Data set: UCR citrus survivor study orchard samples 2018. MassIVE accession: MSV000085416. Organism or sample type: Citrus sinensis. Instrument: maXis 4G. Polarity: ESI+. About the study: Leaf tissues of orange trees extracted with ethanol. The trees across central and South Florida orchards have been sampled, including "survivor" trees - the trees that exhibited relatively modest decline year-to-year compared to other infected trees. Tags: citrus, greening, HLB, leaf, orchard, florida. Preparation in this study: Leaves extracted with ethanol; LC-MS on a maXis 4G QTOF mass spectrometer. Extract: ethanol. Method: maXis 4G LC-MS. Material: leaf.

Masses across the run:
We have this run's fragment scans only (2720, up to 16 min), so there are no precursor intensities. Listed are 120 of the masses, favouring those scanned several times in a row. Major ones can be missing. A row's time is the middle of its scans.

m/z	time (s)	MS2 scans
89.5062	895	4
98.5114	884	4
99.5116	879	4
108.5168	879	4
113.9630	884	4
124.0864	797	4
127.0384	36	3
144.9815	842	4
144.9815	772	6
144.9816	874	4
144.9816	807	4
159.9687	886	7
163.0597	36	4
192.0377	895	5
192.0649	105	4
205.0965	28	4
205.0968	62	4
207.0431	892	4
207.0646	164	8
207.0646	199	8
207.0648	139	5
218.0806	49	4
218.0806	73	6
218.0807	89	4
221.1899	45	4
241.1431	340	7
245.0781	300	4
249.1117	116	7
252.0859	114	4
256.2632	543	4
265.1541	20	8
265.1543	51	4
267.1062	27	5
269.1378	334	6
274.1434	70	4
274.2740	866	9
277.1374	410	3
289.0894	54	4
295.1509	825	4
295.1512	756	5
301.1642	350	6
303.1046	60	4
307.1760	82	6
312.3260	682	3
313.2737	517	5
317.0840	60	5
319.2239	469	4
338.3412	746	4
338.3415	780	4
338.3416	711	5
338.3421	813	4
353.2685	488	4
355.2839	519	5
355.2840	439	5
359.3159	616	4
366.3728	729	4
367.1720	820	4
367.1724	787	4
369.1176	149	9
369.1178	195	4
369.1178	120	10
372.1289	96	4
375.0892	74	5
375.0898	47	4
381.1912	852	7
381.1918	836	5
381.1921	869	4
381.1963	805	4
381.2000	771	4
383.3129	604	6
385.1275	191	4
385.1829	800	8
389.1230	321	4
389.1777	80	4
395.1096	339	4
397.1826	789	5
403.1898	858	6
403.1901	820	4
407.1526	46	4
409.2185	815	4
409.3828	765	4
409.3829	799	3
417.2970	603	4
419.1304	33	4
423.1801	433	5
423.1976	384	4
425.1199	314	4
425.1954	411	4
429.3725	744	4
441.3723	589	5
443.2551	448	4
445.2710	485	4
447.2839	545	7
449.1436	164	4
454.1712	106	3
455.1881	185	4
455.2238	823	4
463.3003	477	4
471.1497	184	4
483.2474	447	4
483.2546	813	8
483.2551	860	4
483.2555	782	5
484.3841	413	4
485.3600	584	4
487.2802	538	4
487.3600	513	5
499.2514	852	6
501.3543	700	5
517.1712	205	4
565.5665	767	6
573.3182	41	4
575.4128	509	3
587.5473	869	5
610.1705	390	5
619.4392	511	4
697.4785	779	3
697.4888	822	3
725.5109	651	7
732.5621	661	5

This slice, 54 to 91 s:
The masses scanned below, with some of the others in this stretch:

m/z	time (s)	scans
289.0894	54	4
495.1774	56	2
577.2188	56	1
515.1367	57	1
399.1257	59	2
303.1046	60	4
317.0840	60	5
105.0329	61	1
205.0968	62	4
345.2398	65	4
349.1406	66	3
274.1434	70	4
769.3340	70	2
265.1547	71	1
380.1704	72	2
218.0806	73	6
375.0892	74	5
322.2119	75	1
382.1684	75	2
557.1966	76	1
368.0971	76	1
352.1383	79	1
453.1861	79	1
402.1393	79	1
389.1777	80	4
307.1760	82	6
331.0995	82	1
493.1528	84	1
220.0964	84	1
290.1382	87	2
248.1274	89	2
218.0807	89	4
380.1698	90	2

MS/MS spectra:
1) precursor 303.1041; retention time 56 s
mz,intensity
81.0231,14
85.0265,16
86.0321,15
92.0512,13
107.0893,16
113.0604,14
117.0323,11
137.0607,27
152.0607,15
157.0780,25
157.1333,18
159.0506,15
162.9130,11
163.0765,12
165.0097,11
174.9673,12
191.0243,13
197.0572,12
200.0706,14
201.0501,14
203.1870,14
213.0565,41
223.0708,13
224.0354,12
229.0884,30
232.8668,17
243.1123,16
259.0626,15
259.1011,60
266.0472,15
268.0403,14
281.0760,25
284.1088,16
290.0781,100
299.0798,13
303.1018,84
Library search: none. No formula scored well. By mass alone: 113.0604 C6H9O2+.

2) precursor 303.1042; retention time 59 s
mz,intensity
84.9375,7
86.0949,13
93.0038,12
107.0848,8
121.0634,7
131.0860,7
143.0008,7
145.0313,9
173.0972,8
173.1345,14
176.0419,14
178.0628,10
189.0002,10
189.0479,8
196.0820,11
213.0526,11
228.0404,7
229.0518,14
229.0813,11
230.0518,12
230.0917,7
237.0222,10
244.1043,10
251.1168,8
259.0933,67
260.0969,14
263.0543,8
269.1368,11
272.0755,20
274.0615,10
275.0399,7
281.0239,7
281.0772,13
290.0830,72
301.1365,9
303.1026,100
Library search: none. No formula scored well. By mass alone: 131.0860 C10H11+, 107.0848 C8H11+.

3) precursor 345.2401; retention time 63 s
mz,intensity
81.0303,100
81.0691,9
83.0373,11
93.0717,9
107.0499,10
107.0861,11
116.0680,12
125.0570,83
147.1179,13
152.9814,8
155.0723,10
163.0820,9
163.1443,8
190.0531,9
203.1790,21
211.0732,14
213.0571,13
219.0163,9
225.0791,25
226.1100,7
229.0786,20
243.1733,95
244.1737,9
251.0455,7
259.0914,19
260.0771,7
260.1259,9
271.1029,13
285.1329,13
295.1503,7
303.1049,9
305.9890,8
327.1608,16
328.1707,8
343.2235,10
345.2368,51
Ion formula probably C20H34NaO3+.
Assigned peaks:
  81.0303: C3H6NaO+
  81.0691: C6H9+
  107.0861: C8H11+
  125.0570: C5H10NaO2+
  203.1790: C15H23+ (loss of C5H11NaO3)
  243.1733: C17H23O+
  345.2368: C20H34NaO3+ (precursor)

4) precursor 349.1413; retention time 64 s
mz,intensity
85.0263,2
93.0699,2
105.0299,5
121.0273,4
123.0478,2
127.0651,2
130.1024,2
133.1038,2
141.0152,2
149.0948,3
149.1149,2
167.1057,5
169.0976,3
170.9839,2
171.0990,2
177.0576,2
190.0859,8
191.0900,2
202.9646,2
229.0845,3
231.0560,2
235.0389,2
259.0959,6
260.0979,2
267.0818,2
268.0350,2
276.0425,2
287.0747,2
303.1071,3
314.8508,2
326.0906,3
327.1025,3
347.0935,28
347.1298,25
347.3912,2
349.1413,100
Composition C20H22NaO4+; not identified further. Another ion of the same compound would help confirm this.

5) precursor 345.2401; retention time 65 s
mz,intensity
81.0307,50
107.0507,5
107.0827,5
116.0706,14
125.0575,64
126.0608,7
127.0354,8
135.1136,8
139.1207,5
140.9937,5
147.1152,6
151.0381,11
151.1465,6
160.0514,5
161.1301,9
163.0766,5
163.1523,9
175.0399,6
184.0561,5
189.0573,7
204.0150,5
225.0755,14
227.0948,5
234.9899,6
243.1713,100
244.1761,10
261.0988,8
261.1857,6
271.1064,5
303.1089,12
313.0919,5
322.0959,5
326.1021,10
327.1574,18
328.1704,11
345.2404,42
Ion formula probably C20H34NaO3+.
Assigned peaks:
  81.0307: C3H6NaO+
  125.0575: C5H10NaO2+
  127.0354: C4H8NaO3+
  147.1152: C11H15+ (loss of C9H19NaO3)
  151.1465: C11H19+ (loss of C9H15NaO3)
  243.1713: C15H24NaO+ (loss of C5H10O2)
  261.1857: C17H25O2+
  345.2404: C20H34NaO3+ (precursor)
Candidates for C20H34O3 [M+Na]+, with the chance of each:
  6% CC1=CCC2(C)CCC(O)(C(C)C)C2C(OC(=O)CC(C)C)C1
  4% CCC(C)C(=O)OC(C)(C)C12CC3CC(C1)C(C(C)(C)O)(C3)C2
  90% not listed

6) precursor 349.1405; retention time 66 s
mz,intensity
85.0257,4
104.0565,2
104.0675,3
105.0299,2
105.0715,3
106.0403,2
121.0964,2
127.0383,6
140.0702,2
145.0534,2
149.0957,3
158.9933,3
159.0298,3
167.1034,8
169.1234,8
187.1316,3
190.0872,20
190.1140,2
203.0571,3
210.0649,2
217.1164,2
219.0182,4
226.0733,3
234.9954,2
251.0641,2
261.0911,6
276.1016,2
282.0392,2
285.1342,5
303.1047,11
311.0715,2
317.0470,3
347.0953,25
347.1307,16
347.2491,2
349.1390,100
Composition C20H22NaO4+; not identified further. Another ion of the same compound would help confirm this.

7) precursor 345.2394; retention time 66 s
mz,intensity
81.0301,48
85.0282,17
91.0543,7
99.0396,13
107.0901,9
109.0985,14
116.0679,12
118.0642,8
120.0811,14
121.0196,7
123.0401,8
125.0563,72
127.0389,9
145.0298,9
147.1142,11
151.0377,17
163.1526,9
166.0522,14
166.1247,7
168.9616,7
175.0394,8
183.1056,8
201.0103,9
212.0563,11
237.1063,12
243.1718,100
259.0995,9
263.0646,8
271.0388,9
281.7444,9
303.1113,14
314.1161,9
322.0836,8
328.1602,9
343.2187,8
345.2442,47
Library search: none. No formula scored well. By mass alone: 127.0389 C6H7O3+, 120.0811 C8H10N+, 118.0642 C8H8N+, 91.0543 C7H7+, 85.0282 C4H5O2+.

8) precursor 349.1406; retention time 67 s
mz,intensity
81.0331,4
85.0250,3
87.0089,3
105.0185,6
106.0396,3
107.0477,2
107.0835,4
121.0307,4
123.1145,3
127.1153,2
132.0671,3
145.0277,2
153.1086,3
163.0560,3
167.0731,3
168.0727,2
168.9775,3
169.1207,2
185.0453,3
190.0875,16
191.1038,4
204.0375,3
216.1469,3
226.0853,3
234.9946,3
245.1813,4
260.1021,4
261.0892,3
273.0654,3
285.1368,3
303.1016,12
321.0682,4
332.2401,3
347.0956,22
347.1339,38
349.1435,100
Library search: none. No formula scored well. By mass alone: 105.0185 C3H5O4+.

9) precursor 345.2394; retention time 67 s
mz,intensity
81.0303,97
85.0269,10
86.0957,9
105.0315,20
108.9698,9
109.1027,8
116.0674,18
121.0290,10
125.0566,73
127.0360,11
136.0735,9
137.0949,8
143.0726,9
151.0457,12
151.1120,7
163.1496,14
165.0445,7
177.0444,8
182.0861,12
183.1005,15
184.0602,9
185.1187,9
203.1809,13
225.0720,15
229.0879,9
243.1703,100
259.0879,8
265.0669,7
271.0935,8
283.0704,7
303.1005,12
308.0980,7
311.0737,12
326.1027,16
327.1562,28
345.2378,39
Ion formula probably C20H34NaO3+.
Assigned peaks:
  81.0303: C3H6NaO+
  85.0269: C4H5O2+
  105.0315: C5H6NaO+
  121.0290: C7H5O2+
  125.0566: C5H10NaO2+
  127.0360: C4H8NaO3+
  137.0949: C9H13O+
  151.1120: C10H15O+ (loss of C10H19NaO2)
  183.1005: C10H15O3+ (loss of C10H19Na)
  243.1703: C15H24NaO+ (loss of C5H10O2)
  345.2378: C20H34NaO3+ (precursor)

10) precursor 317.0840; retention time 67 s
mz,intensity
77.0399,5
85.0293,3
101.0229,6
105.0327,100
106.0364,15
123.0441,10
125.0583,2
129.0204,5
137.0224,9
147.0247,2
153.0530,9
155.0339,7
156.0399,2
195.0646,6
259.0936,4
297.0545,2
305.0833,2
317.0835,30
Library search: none. No formula scored well. By mass alone: 123.0441 C7H7O2+, 101.0229 C4H5O3+.

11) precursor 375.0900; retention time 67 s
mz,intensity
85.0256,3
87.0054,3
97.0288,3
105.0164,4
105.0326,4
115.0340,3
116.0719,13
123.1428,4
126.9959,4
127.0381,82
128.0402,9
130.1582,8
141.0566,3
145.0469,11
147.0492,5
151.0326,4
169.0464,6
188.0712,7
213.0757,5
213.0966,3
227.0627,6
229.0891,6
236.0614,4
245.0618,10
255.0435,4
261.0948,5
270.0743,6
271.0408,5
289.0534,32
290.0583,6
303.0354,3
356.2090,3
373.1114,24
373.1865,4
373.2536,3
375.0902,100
Likely formula C13H20O11 ([M+Na]+, ion C13H20NaO11+). This scan alone may not settle the call.
Assigned peaks:
  105.0326: C7H5O+
  127.0381: C6H7O3+
  145.0469: C4H10NaO4+
  169.0464: C6H10NaO4+
  213.0757: C10H13O5+ (loss of C3H7NaO6)
  245.0618: C8H14NaO7+ (loss of C5H6O4)
  271.0408: C9H12NaO8+ (loss of C4H8O3)
  375.0902: C13H20NaO11+ (precursor)
Candidates for C13H20O11 [M+Na]+, with the chance of each:
  12% CC(C)(OC1OC(COC(=O)CC(=O)O)C(O)C(O)C1O)C(=O)O (in silico)
  88% not listed

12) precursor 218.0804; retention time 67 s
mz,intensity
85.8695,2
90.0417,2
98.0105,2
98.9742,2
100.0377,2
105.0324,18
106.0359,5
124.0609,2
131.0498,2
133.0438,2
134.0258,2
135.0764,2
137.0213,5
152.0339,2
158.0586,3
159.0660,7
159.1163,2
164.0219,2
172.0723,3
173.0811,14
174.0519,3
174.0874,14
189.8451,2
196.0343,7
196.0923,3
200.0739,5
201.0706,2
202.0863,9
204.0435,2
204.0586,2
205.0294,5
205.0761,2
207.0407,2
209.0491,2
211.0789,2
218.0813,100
Likely formula C12H11NO3 ([M+H]+, ion C12H12NO3+).

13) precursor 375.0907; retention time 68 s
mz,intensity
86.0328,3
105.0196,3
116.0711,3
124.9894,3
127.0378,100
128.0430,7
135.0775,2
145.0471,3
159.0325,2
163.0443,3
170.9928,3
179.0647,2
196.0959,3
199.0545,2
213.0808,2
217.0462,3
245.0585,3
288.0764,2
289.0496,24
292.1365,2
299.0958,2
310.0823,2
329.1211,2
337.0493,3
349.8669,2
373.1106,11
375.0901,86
Likely formula C13H20O11 ([M+Na]+, ion C13H20NaO11+). This scan alone may not settle the call.
Assigned peaks:
  127.0378: C6H7O3+
  375.0901: C13H20NaO11+ (precursor)
Candidates for C13H20O11 [M+Na]+, with the chance of each:
  11% CC(C)(OC1OC(COC(=O)CC(=O)O)C(O)C(O)C1O)C(=O)O (in silico)
  89% not listed

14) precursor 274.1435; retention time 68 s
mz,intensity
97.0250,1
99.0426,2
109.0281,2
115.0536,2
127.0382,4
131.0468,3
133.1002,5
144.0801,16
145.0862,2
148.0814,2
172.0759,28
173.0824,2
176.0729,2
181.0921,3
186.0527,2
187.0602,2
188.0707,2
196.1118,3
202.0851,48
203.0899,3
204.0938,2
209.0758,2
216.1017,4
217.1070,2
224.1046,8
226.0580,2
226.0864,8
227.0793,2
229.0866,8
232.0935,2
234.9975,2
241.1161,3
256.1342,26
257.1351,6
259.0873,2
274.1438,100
Likely formula C16H19NO3 ([M+H]+, ion C16H20NO3+). Likely class: Quinolines and derivatives.
Assigned peaks:
  99.0426: C5H7O2+ (loss of C11H13NO)
  127.0382: C6H7O3+ (loss of C10H13N)
  133.1002: C10H13+ (loss of C6H7NO3)
  144.0801: C10H10N+ (loss of C6H10O3)
  172.0759: C11H10NO+ (loss of C5H10O2)
  196.1118: C14H14N+ (loss of C2H6O3)
  202.0851: C12H12NO2+ (loss of C4H8O)
  216.1017: C13H14NO2+ (loss of C3H6O)
  224.1046: C15H14NO+
  226.0864: C14H12NO2+
  229.0866: C14H13O3+ (loss of C2H7N)
  274.1438: C16H20NO3+ (precursor)
Candidates, with the chance of each:
  14% COc1c(CC2OC2(C)C)c(=O)n(C)c2ccccc12 as [M+H]+
  11% Edulinine, COc1c(CC(O)C(C)(C)O)c(=O)n(C)c2ccccc12 as [M+H-H2O]+
  11% Orijanone, COc1c(CC(=O)C(C)C)c(=O)n(C)c2ccccc12 as [M+H]+
  6% COc1c2c(nc3c(C)cccc13)OC(C(C)(C)O)C2 as [M+H]+ (in silico)
  58% not listed

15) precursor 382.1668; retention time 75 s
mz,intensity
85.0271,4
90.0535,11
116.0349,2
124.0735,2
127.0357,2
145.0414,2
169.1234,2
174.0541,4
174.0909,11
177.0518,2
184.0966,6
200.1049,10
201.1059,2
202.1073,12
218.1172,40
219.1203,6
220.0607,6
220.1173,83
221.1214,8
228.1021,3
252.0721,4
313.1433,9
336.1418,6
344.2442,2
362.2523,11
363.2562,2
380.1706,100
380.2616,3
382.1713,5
Ion formula probably C15H28NO10+.
Assigned peaks:
  85.0271: C4H5O2+
  90.0535: C3H8NO2+
  174.0909: C11H12NO+
  184.0966: C9H14NO3+ (loss of C6H14O7)
  200.1049: C13H14NO+
  202.1073: C9H16NO4+ (loss of C6H12O6)
  218.1172: C13H16NO2+
  220.1173: C9H18NO5+ (loss of C6H10O5)
  252.0721: C8H14NO8+ (loss of C7H14O2)
  382.1713: C15H28NO10+ (precursor)

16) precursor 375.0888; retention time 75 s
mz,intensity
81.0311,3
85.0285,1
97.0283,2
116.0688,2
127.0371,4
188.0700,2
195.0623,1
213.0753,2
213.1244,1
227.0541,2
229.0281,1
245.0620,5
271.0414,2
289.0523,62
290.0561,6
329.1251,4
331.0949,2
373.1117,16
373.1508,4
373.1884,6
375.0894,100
Likely formula C13H20O11 ([M+Na]+, ion C13H20NaO11+).
Assigned peaks:
  81.0311: C3H6NaO+
  127.0371: C4H8NaO3+
  245.0620: C8H14NaO7+ (loss of C5H6O4)
  375.0894: C13H20NaO11+ (precursor)
Candidates for C13H20O11 [M+Na]+, with the chance of each:
  15% CC(C)(OC1OC(COC(=O)CC(=O)O)C(O)C(O)C1O)C(=O)O (in silico)
  85% not listed

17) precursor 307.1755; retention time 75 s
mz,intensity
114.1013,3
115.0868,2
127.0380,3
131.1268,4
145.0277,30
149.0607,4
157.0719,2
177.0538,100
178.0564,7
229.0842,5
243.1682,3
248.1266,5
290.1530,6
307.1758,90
[M+H]+ of C15H22N4O3, probably Feruloyl agmatine, COc1cc(C=CC(=O)NCCCCNC(=N)N)ccc1O. Likely class: Cinnamic acids and derivatives.
Assigned peaks:
  145.0277: C9H5O2+ (loss of C6H18N4O)
  177.0538: C10H9O3+ feruloyl acylium
  248.1266: C14H18NO3+ (piece *CCCCNC(=O)C=Cc1ccc(O)c(OC)c1)
  307.1758: C15H23N4O3+ (precursor)
Candidates for C15H22N4O3 [M+H]+, with the chance of each:
  75% Feruloyl agmatine, COc1cc(C=CC(=O)NCCCCNC(=N)N)ccc1O
  25% not listed

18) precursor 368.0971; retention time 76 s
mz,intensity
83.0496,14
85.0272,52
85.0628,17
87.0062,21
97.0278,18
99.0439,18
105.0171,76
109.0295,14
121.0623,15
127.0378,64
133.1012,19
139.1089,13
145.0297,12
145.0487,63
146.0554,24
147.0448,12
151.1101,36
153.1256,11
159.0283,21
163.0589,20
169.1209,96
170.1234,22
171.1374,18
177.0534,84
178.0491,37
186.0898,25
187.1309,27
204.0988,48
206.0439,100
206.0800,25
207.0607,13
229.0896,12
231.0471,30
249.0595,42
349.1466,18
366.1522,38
Likely formula C16H17NO9 ([M+H]+, ion C16H18NO9+).
Assigned peaks:
  83.0496: C5H7O+
  85.0272: C4H5O2+
  87.0062: C3H3O3+
  97.0278: C5H5O2+
  99.0439: C5H7O2+
  105.0171: C3H5O4+
  127.0378: C6H7O3+
  133.1012: C10H13+
  145.0487: C6H9O4+
  151.1101: C10H15O+
  159.0283: C6H7O5+
  163.0589: C6H11O5+
  177.0534: C10H9O3+ (loss of C6H9NO6)
  178.0491: C9H8NO3+ (loss of C7H10O6)
  186.0898: C12H12NO+ (loss of C4H6O8)
  206.0439: C10H8NO4+ (loss of C6H10O5)
  206.0800: C11H12NO3+ (loss of C5H6O6)
  249.0595: C9H13O8+ (loss of C7H5NO)

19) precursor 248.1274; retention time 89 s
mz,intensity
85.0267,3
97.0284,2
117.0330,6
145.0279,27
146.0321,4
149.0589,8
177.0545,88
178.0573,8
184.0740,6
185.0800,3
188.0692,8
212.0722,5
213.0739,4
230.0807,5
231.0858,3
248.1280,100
Composition C14H18NO3+; not identified further.
Assigned peaks:
  117.0330: C8H5O+ (loss of C6H13NO2)
  145.0279: C9H5O2+ (loss of C5H13NO)
  149.0589: C9H9O2+ (loss of C5H9NO)
  177.0545: C10H9O3+ (loss of C4H9N)
  188.0692: C11H10NO2+ (loss of C3H8O)
  248.1280: C14H18NO3+ (precursor)

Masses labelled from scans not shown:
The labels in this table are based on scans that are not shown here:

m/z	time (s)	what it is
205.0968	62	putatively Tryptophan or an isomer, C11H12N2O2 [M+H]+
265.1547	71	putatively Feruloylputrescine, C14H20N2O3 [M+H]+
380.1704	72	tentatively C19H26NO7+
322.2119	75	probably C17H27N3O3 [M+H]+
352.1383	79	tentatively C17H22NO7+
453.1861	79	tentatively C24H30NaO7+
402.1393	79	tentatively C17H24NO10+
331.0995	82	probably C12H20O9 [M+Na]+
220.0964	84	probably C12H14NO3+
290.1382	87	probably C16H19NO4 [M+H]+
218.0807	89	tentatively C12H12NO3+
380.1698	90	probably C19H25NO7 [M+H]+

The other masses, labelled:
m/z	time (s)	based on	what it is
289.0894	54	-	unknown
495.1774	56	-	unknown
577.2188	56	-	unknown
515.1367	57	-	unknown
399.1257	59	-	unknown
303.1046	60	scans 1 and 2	unknown
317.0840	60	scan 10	unknown
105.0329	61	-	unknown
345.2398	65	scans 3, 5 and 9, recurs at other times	tentatively C20H34NaO3+ (perhaps background, or a peak's tail)
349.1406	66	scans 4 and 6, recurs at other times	probably C20H22NaO4+ (perhaps background, or a peak's tail)
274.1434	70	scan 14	probably C16H19NO3 [M+H]+
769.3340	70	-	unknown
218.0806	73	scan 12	probably C12H11NO3 [M+H]+
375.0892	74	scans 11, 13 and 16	probably C13H20O11 [M+Na]+
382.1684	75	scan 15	tentatively C15H28NO10+
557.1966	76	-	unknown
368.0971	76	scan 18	probably C16H17NO9 [M+H]+
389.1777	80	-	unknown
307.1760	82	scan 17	likely Feruloyl agmatine, C15H22N4O3 [M+H]+
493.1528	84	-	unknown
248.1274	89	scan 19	C14H18NO3+